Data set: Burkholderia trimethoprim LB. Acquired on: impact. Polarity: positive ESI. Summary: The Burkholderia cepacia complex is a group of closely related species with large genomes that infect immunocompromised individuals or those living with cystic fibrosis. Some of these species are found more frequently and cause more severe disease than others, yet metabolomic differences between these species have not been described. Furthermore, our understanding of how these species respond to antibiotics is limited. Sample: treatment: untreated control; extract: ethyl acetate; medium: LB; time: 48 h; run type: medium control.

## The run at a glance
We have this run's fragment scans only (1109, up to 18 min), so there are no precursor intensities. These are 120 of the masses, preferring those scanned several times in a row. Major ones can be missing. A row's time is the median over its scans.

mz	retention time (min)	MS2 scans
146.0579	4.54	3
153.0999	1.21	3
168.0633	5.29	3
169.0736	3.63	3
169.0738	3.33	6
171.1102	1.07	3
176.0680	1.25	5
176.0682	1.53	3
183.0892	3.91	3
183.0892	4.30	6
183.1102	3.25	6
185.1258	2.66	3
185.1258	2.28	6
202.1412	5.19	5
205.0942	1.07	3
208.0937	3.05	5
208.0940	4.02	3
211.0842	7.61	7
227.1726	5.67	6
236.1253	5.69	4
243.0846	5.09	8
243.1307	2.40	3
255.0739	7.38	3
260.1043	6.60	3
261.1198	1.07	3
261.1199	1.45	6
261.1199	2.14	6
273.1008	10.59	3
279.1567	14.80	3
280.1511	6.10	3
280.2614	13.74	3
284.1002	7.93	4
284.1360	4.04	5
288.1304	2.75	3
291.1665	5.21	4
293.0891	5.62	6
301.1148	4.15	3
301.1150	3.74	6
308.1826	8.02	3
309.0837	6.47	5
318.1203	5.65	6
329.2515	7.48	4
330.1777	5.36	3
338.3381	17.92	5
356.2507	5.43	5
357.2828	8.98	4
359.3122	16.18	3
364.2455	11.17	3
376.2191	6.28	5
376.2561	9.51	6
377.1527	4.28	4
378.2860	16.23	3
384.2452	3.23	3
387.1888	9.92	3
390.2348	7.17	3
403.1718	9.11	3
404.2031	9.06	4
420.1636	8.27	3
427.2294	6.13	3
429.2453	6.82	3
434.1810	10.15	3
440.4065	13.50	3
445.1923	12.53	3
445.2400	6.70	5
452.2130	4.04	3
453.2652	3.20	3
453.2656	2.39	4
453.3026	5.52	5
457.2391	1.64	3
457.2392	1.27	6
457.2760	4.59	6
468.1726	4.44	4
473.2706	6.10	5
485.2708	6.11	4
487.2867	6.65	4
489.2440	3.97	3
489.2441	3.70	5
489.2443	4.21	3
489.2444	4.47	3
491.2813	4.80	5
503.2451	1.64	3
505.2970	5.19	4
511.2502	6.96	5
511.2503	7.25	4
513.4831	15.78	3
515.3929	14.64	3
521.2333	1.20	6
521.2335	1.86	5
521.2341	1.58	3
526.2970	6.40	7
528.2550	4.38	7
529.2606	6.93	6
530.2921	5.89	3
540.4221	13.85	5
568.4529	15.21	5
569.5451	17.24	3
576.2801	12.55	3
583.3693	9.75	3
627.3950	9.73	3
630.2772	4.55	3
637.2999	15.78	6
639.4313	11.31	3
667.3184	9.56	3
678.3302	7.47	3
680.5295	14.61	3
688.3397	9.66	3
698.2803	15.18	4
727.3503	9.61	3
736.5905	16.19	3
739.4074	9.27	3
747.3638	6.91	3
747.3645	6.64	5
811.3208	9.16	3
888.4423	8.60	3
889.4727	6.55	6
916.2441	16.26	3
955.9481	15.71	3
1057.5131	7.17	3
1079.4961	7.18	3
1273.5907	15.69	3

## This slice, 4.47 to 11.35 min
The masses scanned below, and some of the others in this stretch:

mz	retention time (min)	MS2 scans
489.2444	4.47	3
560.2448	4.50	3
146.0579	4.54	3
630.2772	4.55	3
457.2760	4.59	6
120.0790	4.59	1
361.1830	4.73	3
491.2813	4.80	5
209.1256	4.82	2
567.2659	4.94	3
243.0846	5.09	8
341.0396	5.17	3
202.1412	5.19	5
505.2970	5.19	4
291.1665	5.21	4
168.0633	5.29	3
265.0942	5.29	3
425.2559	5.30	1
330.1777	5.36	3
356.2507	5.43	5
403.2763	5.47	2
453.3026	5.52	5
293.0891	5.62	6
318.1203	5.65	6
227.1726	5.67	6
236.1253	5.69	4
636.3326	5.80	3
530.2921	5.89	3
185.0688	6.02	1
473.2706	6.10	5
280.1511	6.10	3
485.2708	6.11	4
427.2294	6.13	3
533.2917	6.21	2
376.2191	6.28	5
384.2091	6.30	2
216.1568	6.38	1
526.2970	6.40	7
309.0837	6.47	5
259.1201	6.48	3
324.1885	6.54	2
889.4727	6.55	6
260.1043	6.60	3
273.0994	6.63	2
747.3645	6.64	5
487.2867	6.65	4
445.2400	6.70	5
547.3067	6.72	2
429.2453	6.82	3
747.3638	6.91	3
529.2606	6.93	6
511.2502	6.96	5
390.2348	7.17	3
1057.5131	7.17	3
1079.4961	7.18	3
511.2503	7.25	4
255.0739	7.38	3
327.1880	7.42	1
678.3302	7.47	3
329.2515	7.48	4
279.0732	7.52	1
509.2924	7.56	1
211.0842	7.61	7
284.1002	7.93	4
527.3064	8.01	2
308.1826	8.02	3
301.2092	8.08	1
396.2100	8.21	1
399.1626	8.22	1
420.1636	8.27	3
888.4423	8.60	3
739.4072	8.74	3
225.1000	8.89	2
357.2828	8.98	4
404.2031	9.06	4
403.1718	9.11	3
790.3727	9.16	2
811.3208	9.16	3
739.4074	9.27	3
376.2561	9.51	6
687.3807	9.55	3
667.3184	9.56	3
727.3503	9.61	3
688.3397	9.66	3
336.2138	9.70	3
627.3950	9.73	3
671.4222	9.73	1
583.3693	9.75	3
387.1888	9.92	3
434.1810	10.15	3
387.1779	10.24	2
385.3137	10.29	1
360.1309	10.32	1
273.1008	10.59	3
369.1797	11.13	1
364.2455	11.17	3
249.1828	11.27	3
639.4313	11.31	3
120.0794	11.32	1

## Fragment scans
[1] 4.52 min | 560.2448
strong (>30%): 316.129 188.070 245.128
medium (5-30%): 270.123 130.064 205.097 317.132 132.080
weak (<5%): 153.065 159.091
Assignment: Fragment formulas: 316.129 C16H18N3O4+, 245.128 C14H17N2O2+, 188.070 C11H10NO2+. C30H34N5O6+; most likely C30H33N5O6 as [M+H]+. No structure assigned. (p = 0.95)

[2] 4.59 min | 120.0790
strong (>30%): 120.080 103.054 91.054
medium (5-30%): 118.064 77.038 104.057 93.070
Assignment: Peaks explained: 103.054 C8H7+, 93.070 C7H9+, 91.054 C7H7+, 77.038 C6H5+. Composition C8H10N+; not identified further. (p = 1.00)

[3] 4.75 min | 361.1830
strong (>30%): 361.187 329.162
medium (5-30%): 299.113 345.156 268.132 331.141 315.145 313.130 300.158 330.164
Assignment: C18H25N4O4+; most likely C18H24N4O4 as [M+H]+. No structure assigned. (p = 0.95)

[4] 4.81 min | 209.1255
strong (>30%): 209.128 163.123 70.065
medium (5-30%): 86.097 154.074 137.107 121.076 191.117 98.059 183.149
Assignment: Fragment formulas: 163.123 C10H15N2+, 70.065 C4H8N+. Composition C11H17N2O2+; not identified further. (p = 0.96)

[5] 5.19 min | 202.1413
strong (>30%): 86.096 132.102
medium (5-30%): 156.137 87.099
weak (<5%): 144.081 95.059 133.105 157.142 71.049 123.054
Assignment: C10H20NO3+; most likely C10H19NO3 as [M+H]+. No structure assigned. (p = 0.99)

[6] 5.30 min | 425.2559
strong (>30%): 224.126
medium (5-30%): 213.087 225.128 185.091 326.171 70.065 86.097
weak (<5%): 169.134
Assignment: By mass alone: 86.097 C5H12N+, 70.065 C4H8N+.

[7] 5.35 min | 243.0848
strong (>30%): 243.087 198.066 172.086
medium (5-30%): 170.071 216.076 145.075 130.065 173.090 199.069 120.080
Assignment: Assigned product ions: 198.066 C11H8N3O+, 172.086 C10H10N3+. Composition C12H11N4O2+; not identified further. (p = 1.00) Likely class: Pteridines and derivatives.

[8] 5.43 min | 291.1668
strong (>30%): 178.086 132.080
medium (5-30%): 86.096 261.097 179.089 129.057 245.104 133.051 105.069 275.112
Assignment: Assigned ions: 178.086 C10H12NO2+, 132.080 C9H10N+. C16H23N2O3+; most likely C16H22N2O3 as [M+H]+. No structure assigned. (p = 0.96).
Candidates for C16H22N2O3 [M+H]+, with the chance of each: 0.16 CCC(C)C(N)C(=O)N1Cc2ccccc2CC1C(=O)O; 0.12 CC(C)CC(N)C(=O)N1Cc2ccccc2CC1C(=O)O; 0.72 not listed

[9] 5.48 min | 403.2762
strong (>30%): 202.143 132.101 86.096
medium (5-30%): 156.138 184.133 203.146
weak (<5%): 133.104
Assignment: Composition C20H39N2O6+; not identified further. (p = 0.99)

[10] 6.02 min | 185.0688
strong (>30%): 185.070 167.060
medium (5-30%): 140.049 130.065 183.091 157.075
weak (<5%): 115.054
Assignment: C11H9N2O+; most likely C11H8N2O as [M+H]+. No structure assigned. (p = 0.99)

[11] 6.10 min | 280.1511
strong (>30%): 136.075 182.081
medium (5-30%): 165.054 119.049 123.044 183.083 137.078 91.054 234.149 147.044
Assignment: Composition C15H22NO4+; not identified further. (p = 1.00)

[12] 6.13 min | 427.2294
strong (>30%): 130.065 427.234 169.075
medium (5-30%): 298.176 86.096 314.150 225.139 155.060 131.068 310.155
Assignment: Assigned ions: 298.176 C14H24N3O4+, 169.075 C11H9N2+, 130.065 C9H8N+. Tentative composition C23H31N4O4+. (p = 0.51)

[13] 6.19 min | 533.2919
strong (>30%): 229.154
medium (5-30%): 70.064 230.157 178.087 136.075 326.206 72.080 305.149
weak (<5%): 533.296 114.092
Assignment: C27H41N4O7+; most likely C27H40N4O7 as [M+H]+. No structure assigned. (p = 0.99)

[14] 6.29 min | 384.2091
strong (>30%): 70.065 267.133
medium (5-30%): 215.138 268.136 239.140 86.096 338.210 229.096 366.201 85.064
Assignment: Assigned ions: 267.133 C13H19N2O4+, 215.138 C10H19N2O3+, 70.065 C4H8N+. C18H30N3O6+; most likely C18H29N3O6 as [M+H]+. No structure assigned. (p = 0.94)

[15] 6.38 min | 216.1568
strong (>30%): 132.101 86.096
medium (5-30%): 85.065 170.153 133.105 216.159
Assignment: Peaks explained: 170.153 C10H20NO+, 132.101 C6H14NO2+, 86.096 C5H12N+, 85.065 C5H9O+. C11H22NO3+; most likely C11H21NO3 as [M+H]+. No structure assigned. (p = 1.00). Likely class: Carboxylic acids and derivatives.
Candidates for C11H21NO3 [M+H]+, with the chance of each: 0.05 4-methyl-2-(3-methylbutanoylamino)pentanoic acid, CC(C)CC(=O)NC(CC(C)C)C(=O)O (in silico); 0.05 4-methyl-2-(2-methylbutanoylamino)pentanoic acid, CCC(C)C(=O)NC(CC(C)C)C(=O)O; 0.90 not listed

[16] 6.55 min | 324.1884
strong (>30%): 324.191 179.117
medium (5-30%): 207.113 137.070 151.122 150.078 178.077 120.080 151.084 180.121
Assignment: Assigned product ions: 207.113 C11H15N2O2+, 179.117 C10H15N2O+, 151.122 C9H15N2+, 137.070 C7H9N2O+, 120.080 C8H10N+. C16H26N3O4+; most likely C16H25N3O4 as [M+H]+. No structure assigned. (p = 0.97)

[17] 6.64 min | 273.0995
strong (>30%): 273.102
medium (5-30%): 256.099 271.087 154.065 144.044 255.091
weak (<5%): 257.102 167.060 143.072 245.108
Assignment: C18H13N2O+; most likely C18H12N2O as [M+H]+. No structure assigned. (p = 0.87).
Candidates for C18H12N2O [M+H]+, with the chance of each: 0.34 5,7-dihydroindolo[2,3-b]carbazol-6-ol, Oc1c2[nH]c3ccccc3c2cc2c1[nH]c1ccccc12; 0.08 3-(quinolin-4-ylmethylidene)-1H-indol-2-one, O=C1Nc2ccccc2C1=Cc1ccnc2ccccc12; 0.58 not listed

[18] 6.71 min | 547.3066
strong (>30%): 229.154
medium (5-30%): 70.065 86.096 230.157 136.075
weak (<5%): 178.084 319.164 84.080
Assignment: C28H43N4O7+; most likely C28H42N4O7 as [M+H]+. No structure assigned. (p = 0.98)

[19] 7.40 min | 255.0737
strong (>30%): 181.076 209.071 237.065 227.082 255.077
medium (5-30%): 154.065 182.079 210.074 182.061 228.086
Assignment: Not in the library, but it fragments like 3-(9H-pyrido(3,4-b)indol-1-yl)propanoic acid (O=C(O)CCc1nccc2c1[nH]c1ccccc12) offset by +13.9793 = +O -H2. Likely C14H10N2O3, observed as [M+H]+. The scaffold is a hypothesis.

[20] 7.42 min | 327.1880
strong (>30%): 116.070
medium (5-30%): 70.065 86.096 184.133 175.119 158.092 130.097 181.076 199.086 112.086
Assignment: C16H27N2O5+; most likely C16H26N2O5 as [M+H]+. No structure assigned. (p = 0.97) Likely class: Carboxylic acids and derivatives.

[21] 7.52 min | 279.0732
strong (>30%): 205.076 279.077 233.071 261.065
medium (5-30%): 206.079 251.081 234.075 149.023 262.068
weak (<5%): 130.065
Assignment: C16H11N2O3+; most likely C16H10N2O3 as [M+H]+. No structure assigned. (p = 0.99).
Candidates for C16H10N2O3 [M+H]+, with the chance of each: 0.34 1-(furan-3-yl)-9H-pyrido[3,4-b]indole-3-carboxylic acid, O=C(O)c1cc2c([nH]c3ccccc32)c(-c2ccoc2)n1; 0.08 Dehydroxymethylflazine, O=C(O)c1cc2c([nH]c3ccccc32)c(-c2ccco2)n1; 0.05 11-oxo-5,10-dihydroindolo[3,2-b]quinoline-9-carboxylic acid, O=C(O)c1cccc2c1[nH]c1c(=O)c3ccccc3[nH]c12; 0.04 O=C(O)c1ccnc2cc(-c3cc4ccccc4o3)[nH]c12; 0.49 not listed

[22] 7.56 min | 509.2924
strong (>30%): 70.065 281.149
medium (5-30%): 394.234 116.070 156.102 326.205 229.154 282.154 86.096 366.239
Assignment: C25H41N4O7+; most likely C25H40N4O7 as [M+H]+. No structure assigned. (p = 0.91)

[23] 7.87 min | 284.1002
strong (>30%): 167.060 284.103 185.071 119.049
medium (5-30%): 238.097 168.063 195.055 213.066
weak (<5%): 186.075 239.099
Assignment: Assigned ions: 185.071 C11H9N2O+, 167.060 C11H7N2+, 119.049 C8H7O+. C15H14N3O3+; most likely C15H13N3O3 as [M+H]+. No structure assigned. (p = 0.98).
Candidates for C15H13N3O3 [M+H]+, with the chance of each: 0.51 2-(9H-pyrido[3,4-b]indole-3-carbonylamino)propanoic acid, CC(NC(=O)c1cc2c(cn1)[nH]c1ccccc12)C(=O)O; 0.08 CC(NC(=O)c1nccc2c1[nH]c1ccccc12)C(=O)O (in silico); 0.41 not listed

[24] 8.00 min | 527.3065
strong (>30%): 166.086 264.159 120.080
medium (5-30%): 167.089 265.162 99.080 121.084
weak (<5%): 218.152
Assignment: Composition C30H43N2O6+; not identified further. (p = 0.96) Likely class: Carboxylic acids and derivatives.

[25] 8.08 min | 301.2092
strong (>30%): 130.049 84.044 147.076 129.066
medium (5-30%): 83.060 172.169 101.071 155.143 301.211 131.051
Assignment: Fragment formulas: 147.076 C5H11N2O3+, 130.049 C5H8NO3+, 84.044 C4H6NO+. Gln-C10:0, C15H28N2O4, [M+H]+, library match (level 2). SMILES CCCCCCCCCC(=O)NC(CCC(N)=O)C(=O)O

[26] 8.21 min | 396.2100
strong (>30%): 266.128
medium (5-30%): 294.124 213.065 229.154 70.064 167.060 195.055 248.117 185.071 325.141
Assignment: Tentative formulas, best first: C19H30N3O6+, score 0.33. By mass alone: 70.064 C4H8N+.

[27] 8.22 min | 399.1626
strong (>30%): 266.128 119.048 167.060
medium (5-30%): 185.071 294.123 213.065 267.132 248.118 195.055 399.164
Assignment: C20H23N4O5+; most likely C20H22N4O5 as [M+H]+. No structure assigned. (p = 0.97).
Candidates for C20H22N4O5 [M+H]+, with the chance of each: 0.20 CC(C)C(NC(=O)c1cc2c(cn1)[nH]c1ccccc12)C(=O)NC(CO)C(=O)O (in silico); 0.80 not listed

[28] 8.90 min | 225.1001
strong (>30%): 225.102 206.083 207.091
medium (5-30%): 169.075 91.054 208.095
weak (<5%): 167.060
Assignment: Composition C14H13N2O+; not identified further. (p = 1.00)

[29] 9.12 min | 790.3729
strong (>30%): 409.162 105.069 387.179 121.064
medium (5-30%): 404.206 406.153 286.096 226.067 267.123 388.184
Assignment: C44H56NO12+; most likely C22H26O6 as [2M+NH4]+. No structure assigned. Another ion of the same compound would help confirm this. (p = 0.92)

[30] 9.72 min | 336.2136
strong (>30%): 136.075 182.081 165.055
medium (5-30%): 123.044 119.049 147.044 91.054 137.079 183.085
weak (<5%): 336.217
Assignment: [M+H]+ of C10:0 N-Acyl Tyrosine (C19H29NO4); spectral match. CCCCCCCCCC(=O)NC(Cc1ccc(O)cc1)C(=O)O Regioisomers cannot be ruled out by MS2.

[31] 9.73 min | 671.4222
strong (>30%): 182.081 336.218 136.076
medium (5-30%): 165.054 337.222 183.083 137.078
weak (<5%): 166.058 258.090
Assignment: Comes out with scan 30, and together they fit one molecule, C19H29NO4, as [M+H]+ there and [2M+H]+ here. That would make the ion C38H59N2O8+.

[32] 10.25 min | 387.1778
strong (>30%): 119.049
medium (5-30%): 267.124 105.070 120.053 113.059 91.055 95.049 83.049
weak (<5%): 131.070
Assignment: Peaks explained: 119.049 C8H7O+, 105.070 C8H9+. C22H27O6+; most likely C22H26O6 as [M+H]+. No structure assigned. (p = 0.94)

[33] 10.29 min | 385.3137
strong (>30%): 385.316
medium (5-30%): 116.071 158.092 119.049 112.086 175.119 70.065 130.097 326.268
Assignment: Assigned product ions: 158.092 C6H12N3O2+, 119.049 C8H7O+, 116.071 C5H10NO2+, 112.086 C5H10N3+. C20H41N4O3+; most likely C20H40N4O3 as [M+H]+. No structure assigned. (p = 0.98). Likely class: Carboxylic acids and derivatives.
Candidates for C20H40N4O3 [M+H]+, with the chance of each: 0.17 C14:0 N-Acyl Arginine, CCCCCCCCCCCCCC(=O)NC(CCCN=C(N)N)C(=O)O; 0.83 not listed

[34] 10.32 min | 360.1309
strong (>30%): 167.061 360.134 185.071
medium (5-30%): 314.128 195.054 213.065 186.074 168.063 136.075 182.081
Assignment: Assigned product ions: 314.128 C20H16N3O+, 213.065 C12H9N2O2+, 195.054 C12H7N2O+, 185.071 C11H9N2O+, 167.061 C11H7N2+, 136.075 C8H10NO+. Composition C21H18N3O3+; not identified further. (p = 1.00)

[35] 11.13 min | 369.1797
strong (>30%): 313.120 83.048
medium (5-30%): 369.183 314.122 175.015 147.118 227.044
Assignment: Tentative formulas, best first: C19H30O5P+, score 0.49. Precursor loses C4H8 to 313.120.

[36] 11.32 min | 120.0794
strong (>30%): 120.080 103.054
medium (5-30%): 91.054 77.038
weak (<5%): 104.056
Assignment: Composition C8H10N+; not identified further. May be an in-source fragment. (p = 1.00)

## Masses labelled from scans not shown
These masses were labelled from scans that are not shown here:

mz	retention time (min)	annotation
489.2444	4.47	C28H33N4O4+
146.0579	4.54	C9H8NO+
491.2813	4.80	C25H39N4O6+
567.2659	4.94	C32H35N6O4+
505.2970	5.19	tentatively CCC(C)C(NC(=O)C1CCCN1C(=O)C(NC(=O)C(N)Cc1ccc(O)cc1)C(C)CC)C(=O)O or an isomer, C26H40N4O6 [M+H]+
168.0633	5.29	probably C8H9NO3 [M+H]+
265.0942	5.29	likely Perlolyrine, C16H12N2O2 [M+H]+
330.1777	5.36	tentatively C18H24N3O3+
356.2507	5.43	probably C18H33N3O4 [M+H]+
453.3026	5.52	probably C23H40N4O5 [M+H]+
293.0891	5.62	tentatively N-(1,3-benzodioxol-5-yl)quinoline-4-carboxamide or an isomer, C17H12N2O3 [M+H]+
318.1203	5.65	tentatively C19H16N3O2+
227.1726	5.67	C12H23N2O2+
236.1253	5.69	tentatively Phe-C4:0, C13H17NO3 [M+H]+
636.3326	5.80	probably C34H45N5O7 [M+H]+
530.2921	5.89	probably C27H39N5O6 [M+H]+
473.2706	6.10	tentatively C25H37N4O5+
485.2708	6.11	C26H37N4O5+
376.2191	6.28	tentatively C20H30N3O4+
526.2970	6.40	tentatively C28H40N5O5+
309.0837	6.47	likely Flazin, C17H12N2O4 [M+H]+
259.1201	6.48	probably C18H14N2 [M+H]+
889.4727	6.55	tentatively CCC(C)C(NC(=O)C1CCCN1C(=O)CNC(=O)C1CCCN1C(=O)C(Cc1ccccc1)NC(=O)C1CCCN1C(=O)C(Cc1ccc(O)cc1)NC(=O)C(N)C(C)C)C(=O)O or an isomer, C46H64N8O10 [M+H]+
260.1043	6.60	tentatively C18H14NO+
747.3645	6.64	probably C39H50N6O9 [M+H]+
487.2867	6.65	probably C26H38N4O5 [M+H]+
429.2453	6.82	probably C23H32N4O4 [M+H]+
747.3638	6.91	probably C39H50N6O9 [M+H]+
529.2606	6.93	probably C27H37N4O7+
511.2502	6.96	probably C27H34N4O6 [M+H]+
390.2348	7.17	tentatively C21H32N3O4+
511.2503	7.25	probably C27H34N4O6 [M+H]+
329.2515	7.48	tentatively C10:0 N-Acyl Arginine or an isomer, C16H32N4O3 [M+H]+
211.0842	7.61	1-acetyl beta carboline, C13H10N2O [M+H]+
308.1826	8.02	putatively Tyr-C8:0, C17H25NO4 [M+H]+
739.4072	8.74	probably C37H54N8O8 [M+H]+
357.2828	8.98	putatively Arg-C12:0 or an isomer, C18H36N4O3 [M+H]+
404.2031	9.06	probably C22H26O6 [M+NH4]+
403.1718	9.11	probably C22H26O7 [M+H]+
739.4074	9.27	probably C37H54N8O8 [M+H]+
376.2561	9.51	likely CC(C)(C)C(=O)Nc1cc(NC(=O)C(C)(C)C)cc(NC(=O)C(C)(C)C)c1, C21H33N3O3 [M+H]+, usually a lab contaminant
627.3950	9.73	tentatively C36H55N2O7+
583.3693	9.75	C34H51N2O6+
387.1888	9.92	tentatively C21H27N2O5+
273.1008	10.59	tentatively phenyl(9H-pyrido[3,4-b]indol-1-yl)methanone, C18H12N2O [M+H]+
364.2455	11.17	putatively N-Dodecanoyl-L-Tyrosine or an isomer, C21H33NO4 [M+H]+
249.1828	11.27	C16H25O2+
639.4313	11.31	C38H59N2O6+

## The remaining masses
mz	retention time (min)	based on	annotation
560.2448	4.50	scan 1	probably C30H33N5O6 [M+H]+
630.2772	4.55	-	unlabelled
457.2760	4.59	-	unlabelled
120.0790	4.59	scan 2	C8H10N+
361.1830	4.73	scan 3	probably C18H24N4O4 [M+H]+
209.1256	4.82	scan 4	C11H17N2O2+
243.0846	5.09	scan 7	C12H11N4O2+
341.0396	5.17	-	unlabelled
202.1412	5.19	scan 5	probably C10H19NO3 [M+H]+
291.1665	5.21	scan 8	probably C16H22N2O3 [M+H]+
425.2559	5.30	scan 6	unlabelled
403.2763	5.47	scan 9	C20H39N2O6+
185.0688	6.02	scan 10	probably C11H8N2O [M+H]+
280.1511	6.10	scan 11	C15H22NO4+
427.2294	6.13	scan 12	tentatively C23H31N4O4+
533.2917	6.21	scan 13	probably C27H40N4O7 [M+H]+
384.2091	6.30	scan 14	probably C18H29N3O6 [M+H]+
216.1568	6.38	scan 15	probably C11H21NO3 [M+H]+
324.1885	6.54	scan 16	probably C16H25N3O4 [M+H]+
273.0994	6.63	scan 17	probably C18H12N2O [M+H]+
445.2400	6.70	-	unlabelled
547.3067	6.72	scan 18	probably C28H42N4O7 [M+H]+
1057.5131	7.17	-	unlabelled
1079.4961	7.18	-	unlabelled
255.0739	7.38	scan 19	probably C14H10N2O3 [M+H]+
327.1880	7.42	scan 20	probably C16H26N2O5 [M+H]+
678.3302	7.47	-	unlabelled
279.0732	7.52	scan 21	probably C16H10N2O3 [M+H]+
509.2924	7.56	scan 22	probably C25H40N4O7 [M+H]+
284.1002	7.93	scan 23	probably C15H13N3O3 [M+H]+
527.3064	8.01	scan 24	C30H43N2O6+
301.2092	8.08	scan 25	putatively Gln-C10:0, C15H28N2O4 [M+H]+
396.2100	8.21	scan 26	unlabelled
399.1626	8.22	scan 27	probably C20H22N4O5 [M+H]+
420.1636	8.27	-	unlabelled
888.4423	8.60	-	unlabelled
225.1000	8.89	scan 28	C14H13N2O+
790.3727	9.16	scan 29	probably C22H26O6 [2M+NH4]+
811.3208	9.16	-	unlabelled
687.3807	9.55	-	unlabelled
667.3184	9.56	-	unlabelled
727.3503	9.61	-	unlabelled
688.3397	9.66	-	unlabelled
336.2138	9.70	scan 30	putatively C10:0 N-Acyl Tyrosine, C19H29NO4 [M+H]+
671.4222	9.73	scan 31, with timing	probably [2M+H]+ of the molecule that gives 336.2138 (putatively C10:0 N-Acyl Tyrosine)
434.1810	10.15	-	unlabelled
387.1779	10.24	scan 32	probably C22H26O6 [M+H]+
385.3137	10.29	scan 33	probably C20H40N4O3 [M+H]+
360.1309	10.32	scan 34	C21H18N3O3+
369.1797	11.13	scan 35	unlabelled
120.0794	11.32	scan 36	C8H10N+

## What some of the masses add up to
- At 9.70 min, 2 masses probably come from one molecule, putatively C10:0 N-Acyl Tyrosine (C19H29NO4): 336.2138 [M+H]+ and 671.4222 [2M+H]+.